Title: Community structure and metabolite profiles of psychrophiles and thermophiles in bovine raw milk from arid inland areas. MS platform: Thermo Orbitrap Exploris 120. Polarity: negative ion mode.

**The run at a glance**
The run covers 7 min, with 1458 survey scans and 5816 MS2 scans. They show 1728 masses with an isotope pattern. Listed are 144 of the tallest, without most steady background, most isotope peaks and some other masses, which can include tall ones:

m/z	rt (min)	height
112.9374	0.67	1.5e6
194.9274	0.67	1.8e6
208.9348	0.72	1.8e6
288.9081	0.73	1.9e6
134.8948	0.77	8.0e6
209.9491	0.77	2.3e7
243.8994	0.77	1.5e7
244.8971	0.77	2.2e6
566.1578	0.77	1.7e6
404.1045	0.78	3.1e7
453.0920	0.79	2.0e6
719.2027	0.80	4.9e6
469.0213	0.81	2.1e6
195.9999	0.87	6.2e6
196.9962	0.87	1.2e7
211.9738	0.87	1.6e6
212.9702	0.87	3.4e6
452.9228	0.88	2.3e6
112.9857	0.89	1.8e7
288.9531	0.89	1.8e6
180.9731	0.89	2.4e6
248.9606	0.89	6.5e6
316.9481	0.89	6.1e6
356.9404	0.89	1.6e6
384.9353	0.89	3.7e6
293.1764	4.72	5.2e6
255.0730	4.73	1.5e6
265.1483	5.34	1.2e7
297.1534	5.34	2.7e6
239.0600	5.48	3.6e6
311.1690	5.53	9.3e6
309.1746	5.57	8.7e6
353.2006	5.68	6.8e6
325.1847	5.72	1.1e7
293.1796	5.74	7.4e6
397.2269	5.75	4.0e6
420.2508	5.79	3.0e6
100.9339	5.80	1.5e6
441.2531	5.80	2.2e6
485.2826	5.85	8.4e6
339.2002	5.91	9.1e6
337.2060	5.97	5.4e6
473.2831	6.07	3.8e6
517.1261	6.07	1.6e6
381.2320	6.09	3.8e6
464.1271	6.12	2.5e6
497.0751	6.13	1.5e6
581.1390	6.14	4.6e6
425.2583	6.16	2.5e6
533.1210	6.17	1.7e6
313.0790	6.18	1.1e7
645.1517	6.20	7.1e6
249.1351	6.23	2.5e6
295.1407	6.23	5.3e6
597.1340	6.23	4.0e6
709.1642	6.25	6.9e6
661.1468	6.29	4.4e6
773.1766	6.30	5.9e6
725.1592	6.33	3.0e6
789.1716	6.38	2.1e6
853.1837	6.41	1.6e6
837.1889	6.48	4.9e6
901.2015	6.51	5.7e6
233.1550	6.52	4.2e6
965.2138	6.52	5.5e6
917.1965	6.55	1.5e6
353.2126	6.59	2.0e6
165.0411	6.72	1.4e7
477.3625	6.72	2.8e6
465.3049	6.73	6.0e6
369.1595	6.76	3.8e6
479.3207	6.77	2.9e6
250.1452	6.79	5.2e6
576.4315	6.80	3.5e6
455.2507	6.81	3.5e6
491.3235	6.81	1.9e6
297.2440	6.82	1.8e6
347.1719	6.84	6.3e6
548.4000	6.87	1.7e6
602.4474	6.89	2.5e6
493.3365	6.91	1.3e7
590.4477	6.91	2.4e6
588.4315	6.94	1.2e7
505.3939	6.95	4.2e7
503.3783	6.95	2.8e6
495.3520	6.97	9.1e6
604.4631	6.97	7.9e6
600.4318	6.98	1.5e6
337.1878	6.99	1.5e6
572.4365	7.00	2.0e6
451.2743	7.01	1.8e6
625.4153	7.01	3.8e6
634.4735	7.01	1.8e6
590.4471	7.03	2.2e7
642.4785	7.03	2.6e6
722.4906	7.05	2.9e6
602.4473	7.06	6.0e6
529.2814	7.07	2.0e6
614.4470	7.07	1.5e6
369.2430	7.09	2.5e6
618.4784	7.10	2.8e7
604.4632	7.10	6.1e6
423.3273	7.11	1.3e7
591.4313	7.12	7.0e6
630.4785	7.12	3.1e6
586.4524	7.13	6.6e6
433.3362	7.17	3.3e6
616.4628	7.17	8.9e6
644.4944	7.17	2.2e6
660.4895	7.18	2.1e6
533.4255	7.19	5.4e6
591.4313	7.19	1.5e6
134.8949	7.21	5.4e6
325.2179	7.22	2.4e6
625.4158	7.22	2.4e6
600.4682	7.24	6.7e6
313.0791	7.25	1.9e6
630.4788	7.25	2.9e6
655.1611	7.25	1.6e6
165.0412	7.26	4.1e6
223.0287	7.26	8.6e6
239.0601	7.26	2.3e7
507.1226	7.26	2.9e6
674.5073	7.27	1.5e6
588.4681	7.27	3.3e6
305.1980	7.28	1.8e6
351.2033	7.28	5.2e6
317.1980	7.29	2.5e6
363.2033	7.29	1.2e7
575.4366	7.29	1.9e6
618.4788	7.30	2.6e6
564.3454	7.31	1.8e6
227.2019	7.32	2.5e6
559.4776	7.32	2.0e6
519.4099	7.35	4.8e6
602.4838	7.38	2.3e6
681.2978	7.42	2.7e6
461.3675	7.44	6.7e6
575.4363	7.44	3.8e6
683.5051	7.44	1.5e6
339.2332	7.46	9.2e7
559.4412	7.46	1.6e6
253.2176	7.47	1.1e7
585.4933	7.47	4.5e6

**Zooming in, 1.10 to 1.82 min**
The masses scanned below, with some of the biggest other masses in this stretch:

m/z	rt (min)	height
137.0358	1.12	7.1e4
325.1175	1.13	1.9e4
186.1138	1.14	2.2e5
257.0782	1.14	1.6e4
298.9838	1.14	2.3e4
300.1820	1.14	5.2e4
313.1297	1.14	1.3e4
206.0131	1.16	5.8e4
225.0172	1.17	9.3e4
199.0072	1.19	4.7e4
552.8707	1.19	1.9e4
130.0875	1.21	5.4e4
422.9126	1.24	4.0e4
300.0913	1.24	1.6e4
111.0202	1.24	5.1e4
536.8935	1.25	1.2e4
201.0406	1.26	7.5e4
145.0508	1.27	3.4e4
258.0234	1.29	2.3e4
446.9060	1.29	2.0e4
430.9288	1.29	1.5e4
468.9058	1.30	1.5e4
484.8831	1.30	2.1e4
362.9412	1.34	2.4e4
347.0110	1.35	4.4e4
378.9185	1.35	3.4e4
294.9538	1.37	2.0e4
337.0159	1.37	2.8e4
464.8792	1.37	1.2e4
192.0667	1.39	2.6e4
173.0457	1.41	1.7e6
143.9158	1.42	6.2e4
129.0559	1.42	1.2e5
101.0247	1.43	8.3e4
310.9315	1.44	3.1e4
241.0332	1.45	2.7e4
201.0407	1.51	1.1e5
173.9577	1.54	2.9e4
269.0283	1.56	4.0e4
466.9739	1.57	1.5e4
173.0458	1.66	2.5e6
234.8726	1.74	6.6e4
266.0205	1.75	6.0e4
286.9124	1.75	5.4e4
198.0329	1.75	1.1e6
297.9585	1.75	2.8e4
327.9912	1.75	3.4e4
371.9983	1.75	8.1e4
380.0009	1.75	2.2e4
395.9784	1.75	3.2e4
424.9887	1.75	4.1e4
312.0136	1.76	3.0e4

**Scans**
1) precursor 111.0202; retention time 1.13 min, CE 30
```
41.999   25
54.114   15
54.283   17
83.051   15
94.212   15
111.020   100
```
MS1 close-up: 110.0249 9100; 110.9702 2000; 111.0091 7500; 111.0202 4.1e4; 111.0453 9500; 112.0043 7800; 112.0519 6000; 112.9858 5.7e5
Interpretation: Composition C4H3N2O2-; not identified further. A better scan would help confirm this.

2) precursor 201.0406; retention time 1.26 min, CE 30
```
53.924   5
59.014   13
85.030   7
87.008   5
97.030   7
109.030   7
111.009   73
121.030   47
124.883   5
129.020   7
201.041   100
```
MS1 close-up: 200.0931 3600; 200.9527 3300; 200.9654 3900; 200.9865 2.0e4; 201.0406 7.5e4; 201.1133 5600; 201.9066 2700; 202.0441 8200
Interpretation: Composition C8H9O6-; not identified further. Estimated probability 1.00.
Peak assignments:
59.014 C2H3O2-
85.030 C4H5O2-
87.008 C3H3O3-
97.030 C5H5O2-
109.030 C6H5O2- loss of C2H4O4
111.009 C5H3O3- loss of C3H6O3
121.030 C7H5O2- loss of CH4O4
129.020 C5H5O4- loss of C3H4O2
201.041 C8H9O6- (precursor)

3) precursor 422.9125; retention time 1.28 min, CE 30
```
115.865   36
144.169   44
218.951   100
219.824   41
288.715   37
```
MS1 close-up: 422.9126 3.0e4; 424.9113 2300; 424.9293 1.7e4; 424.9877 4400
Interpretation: Likely inorganic or metal-containing ion. Estimated probability 0.65.

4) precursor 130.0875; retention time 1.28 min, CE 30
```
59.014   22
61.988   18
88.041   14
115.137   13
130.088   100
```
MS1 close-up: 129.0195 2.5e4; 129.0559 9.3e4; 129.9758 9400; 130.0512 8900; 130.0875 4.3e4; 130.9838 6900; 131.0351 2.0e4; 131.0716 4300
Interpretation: Composition C6H12NO2-; not identified further. Estimated probability 0.98.
Peak assignments:
59.014 C2H3O2- loss of C4H9N
88.041 C3H6NO2- loss of C3H6
130.088 C6H12NO2- (precursor)

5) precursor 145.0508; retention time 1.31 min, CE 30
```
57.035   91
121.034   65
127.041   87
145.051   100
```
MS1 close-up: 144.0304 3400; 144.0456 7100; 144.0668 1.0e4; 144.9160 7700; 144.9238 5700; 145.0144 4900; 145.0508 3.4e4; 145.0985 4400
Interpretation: Composition C6H9O4-; not identified further. Estimated probability 0.98.
Peak assignments:
57.035 C3H5O- loss of C3H4O3
127.041 C6H7O3- loss of H2O
145.051 C6H9O4- (precursor)

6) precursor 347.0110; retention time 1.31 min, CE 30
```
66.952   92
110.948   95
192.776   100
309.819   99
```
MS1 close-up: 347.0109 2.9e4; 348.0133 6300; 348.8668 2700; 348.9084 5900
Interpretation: Likely inorganic or metal-containing ion. Estimated probability 0.65.

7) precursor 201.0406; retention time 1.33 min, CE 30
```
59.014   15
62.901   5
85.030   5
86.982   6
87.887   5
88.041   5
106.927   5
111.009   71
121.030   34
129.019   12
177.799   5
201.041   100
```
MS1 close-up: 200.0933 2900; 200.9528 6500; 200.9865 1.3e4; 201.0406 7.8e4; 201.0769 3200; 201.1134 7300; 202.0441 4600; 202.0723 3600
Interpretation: Composition C8H9O6-; not identified further. Estimated probability 1.00.
Peak assignments:
59.014 C2H3O2-
85.030 C4H5O2-
111.009 C5H3O3- loss of C3H6O3
121.030 C7H5O2- loss of CH4O4
129.019 C5H5O4- loss of C3H4O2
201.041 C8H9O6- (precursor)

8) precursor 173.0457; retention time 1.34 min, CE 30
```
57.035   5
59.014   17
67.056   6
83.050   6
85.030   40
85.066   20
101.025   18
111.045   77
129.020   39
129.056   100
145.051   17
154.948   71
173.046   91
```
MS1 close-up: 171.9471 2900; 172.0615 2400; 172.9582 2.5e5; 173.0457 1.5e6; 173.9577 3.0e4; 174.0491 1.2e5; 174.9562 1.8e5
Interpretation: C7H9O5-; most likely C7H10O5 as [M-H]-. No structure assigned. Estimated probability 0.99.
Peak assignments:
57.035 C3H5O-
59.014 C2H3O2-
67.056 C5H7-
83.050 C5H7O- loss of C2H2O4
85.030 C4H5O2- loss of C3H4O3
85.066 C5H9O- loss of C2O4
101.025 C4H5O3- loss of C3H4O2
111.045 C6H7O2- loss of CH2O3
129.020 C5H5O4- loss of C2H4O
129.056 C6H9O3- loss of CO2
145.051 C6H9O4- loss of CO
173.046 C7H9O5- (precursor)
Ranked candidates for C7H10O5 [M-H]-:
2-Oxoheptanedioic acid, O=C(O)CCCCC(=O)C(=O)O (0.30)
C=C(C(=O)O)C(O)CCC(=O)O (in silico) (0.05)
2-(2-oxoethyl)pentanedioic acid, O=CCC(CCC(=O)O)C(=O)O (0.04)
O=C(O)CCC1OC(=O)CC1O (in silico) (0.03)
none of these (0.58)

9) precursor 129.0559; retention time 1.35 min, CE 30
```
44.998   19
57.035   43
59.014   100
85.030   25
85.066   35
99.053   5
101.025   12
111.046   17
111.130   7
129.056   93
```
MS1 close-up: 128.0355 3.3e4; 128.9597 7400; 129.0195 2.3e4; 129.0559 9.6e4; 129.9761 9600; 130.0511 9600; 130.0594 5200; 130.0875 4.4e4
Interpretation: Composition C6H9O3-; not identified further. Estimated probability 1.00.
Peak assignments:
44.998 CHO2- loss of C5H8O
57.035 C3H5O- loss of C3H4O2
59.014 C2H3O2- loss of C4H6O
85.030 C4H5O2- loss of C2H4O
85.066 C5H9O- loss of CO2
101.025 C4H5O3- loss of C2H4
111.046 C6H7O2- loss of H2O
129.056 C6H9O3- (precursor)

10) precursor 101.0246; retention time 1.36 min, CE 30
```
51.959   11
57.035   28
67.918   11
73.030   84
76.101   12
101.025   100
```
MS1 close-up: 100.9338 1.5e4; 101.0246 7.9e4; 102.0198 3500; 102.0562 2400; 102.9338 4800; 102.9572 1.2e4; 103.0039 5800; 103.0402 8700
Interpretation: Composition C4H5O3-; not identified further. Estimated probability 1.00.
Peak assignments:
57.035 C3H5O- loss of CO2
73.030 C3H5O2- loss of CO
101.025 C4H5O3- (precursor)

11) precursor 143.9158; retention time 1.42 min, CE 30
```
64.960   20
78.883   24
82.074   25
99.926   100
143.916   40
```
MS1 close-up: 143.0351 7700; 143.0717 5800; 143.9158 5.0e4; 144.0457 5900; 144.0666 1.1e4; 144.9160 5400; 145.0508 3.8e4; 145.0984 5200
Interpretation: Likely inorganic or metal-containing ion. Estimated probability 0.65.

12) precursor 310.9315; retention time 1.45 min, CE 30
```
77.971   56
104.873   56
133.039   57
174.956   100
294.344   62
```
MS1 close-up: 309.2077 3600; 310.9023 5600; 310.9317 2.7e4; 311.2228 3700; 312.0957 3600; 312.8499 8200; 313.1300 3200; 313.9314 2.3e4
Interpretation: Likely inorganic or metal-containing ion. Estimated probability 0.65.

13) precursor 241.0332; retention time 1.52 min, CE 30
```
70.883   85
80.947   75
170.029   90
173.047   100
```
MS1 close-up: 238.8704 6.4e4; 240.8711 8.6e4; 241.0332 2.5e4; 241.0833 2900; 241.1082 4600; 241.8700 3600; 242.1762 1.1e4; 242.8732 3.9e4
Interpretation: Best ion formula, uncertain: C8H10NaO7-. This ion alone may not settle the call. The spectrum may be mixed.

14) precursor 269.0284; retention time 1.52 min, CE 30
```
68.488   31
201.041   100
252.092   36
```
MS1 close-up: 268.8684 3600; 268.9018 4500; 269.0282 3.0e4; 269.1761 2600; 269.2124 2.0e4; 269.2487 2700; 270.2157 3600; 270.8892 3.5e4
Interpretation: Composition C9H10NaO8-; not identified further. This ion alone may not settle the call. Estimated probability 0.94. The spectrum may be mixed.
Peak assignments:
201.041 C8H9O6- loss of CHNaO2

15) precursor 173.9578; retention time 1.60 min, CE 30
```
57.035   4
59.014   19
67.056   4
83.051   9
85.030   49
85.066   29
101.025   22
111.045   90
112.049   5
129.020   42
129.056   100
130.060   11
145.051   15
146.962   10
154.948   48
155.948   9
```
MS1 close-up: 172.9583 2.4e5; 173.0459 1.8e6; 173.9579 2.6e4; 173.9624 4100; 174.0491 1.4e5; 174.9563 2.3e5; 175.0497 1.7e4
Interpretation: No confident match or formula. The spectrum may be mixed.

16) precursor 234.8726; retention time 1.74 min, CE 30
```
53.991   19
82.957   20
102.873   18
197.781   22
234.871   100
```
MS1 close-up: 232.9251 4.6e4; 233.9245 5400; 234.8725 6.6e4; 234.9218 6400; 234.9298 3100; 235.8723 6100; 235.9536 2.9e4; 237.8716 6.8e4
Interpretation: Likely inorganic or metal-containing ion. Estimated probability 0.65.

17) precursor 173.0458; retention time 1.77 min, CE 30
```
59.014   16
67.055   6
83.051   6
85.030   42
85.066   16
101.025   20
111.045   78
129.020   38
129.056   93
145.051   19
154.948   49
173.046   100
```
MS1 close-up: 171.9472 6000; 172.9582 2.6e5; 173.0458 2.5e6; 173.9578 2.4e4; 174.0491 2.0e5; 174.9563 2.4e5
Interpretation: C7H9O5-; most likely C7H10O5 as [M-H]-. No structure assigned. Estimated probability 0.99.
Peak assignments:
59.014 C2H3O2-
67.055 C5H7-
83.051 C5H7O- loss of C2H2O4
85.030 C4H5O2- loss of C3H4O3
85.066 C5H9O- loss of C2O4
101.025 C4H5O3- loss of C3H4O2
111.045 C6H7O2- loss of CH2O3
129.020 C5H5O4- loss of C2H4O
129.056 C6H9O3- loss of CO2
145.051 C6H9O4- loss of CO
173.046 C7H9O5- (precursor)
Ranked candidates for C7H10O5 [M-H]-:
2-Oxoheptanedioic acid, O=C(O)CCCCC(=O)C(=O)O (0.30)
C=C(C(=O)O)C(O)CCC(=O)O (in silico) (0.05)
2-(2-oxoethyl)pentanedioic acid, O=CCC(CCC(=O)O)C(=O)O (0.04)
O=C(O)CCC1OC(=O)CC1O (in silico) (0.03)
none of these (0.58)

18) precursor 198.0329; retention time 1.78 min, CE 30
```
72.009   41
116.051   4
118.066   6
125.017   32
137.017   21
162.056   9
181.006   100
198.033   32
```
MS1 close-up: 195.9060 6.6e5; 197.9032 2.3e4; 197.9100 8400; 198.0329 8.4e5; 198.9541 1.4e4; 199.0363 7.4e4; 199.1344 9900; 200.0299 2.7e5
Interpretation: Composition C9H9ClNO2-; not identified further. Estimated probability 1.00. Class: Carboxylic acids and derivatives.
Peak assignments:
72.009 C2H2NO2-
116.051 C8H6N- loss of CH3ClO2
118.066 C8H8N- loss of CHClO2
125.017 C7H6Cl- loss of C2H3NO2
137.017 C8H6Cl- loss of CH3NO2
162.056 C9H8NO2- loss of HCl
181.006 C9H6ClO2- loss of NH3
198.033 C9H9ClNO2- (precursor)

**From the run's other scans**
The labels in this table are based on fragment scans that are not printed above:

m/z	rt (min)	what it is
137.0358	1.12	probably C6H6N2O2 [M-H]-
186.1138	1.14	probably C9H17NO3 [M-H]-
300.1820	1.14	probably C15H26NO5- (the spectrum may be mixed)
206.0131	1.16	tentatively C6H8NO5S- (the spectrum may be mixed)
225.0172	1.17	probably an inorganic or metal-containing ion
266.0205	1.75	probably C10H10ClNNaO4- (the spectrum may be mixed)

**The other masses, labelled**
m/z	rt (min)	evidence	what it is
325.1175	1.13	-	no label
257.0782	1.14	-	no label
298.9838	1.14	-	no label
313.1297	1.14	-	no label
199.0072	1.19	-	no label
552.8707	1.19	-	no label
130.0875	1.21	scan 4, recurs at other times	C6H12NO2- (perhaps background, or a peak's tail)
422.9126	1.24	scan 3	probably an inorganic or metal-containing ion
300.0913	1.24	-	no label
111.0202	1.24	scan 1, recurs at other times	probably C4H3N2O2- (perhaps background, or a peak's tail)
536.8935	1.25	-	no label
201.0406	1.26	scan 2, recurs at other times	C8H9O6- (perhaps background, or a peak's tail)
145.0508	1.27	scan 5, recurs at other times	C6H9O4- (perhaps background, or a peak's tail)
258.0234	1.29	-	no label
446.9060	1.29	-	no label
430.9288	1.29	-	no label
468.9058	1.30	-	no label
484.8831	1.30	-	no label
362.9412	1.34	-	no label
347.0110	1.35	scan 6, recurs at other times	probably an inorganic or metal-containing ion (perhaps background, or a peak's tail)
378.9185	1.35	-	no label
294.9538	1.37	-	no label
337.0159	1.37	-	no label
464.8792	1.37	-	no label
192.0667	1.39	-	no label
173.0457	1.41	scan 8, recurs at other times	probably C7H10O5 [M-H]- (perhaps background, or a peak's tail)
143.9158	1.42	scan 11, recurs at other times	probably an inorganic or metal-containing ion (perhaps background, or a peak's tail)
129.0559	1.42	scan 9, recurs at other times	C6H9O3- (perhaps background, or a peak's tail)
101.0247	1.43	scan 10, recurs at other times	C4H5O3- (perhaps background, or a peak's tail)
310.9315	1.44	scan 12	probably an inorganic or metal-containing ion
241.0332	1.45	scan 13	tentatively C8H10NaO7- (the spectrum may be mixed)
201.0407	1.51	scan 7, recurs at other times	C8H9O6- (perhaps background, or a peak's tail)
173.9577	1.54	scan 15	no label
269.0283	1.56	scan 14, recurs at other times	probably C9H10NaO8- (the spectrum may be mixed) (perhaps background, or a peak's tail)
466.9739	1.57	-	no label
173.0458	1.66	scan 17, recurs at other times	probably C7H10O5 [M-H]- (perhaps background, or a peak's tail)
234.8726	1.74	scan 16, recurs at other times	probably an inorganic or metal-containing ion (perhaps background, or a peak's tail)
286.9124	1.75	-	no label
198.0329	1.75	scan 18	C9H9ClNO2-
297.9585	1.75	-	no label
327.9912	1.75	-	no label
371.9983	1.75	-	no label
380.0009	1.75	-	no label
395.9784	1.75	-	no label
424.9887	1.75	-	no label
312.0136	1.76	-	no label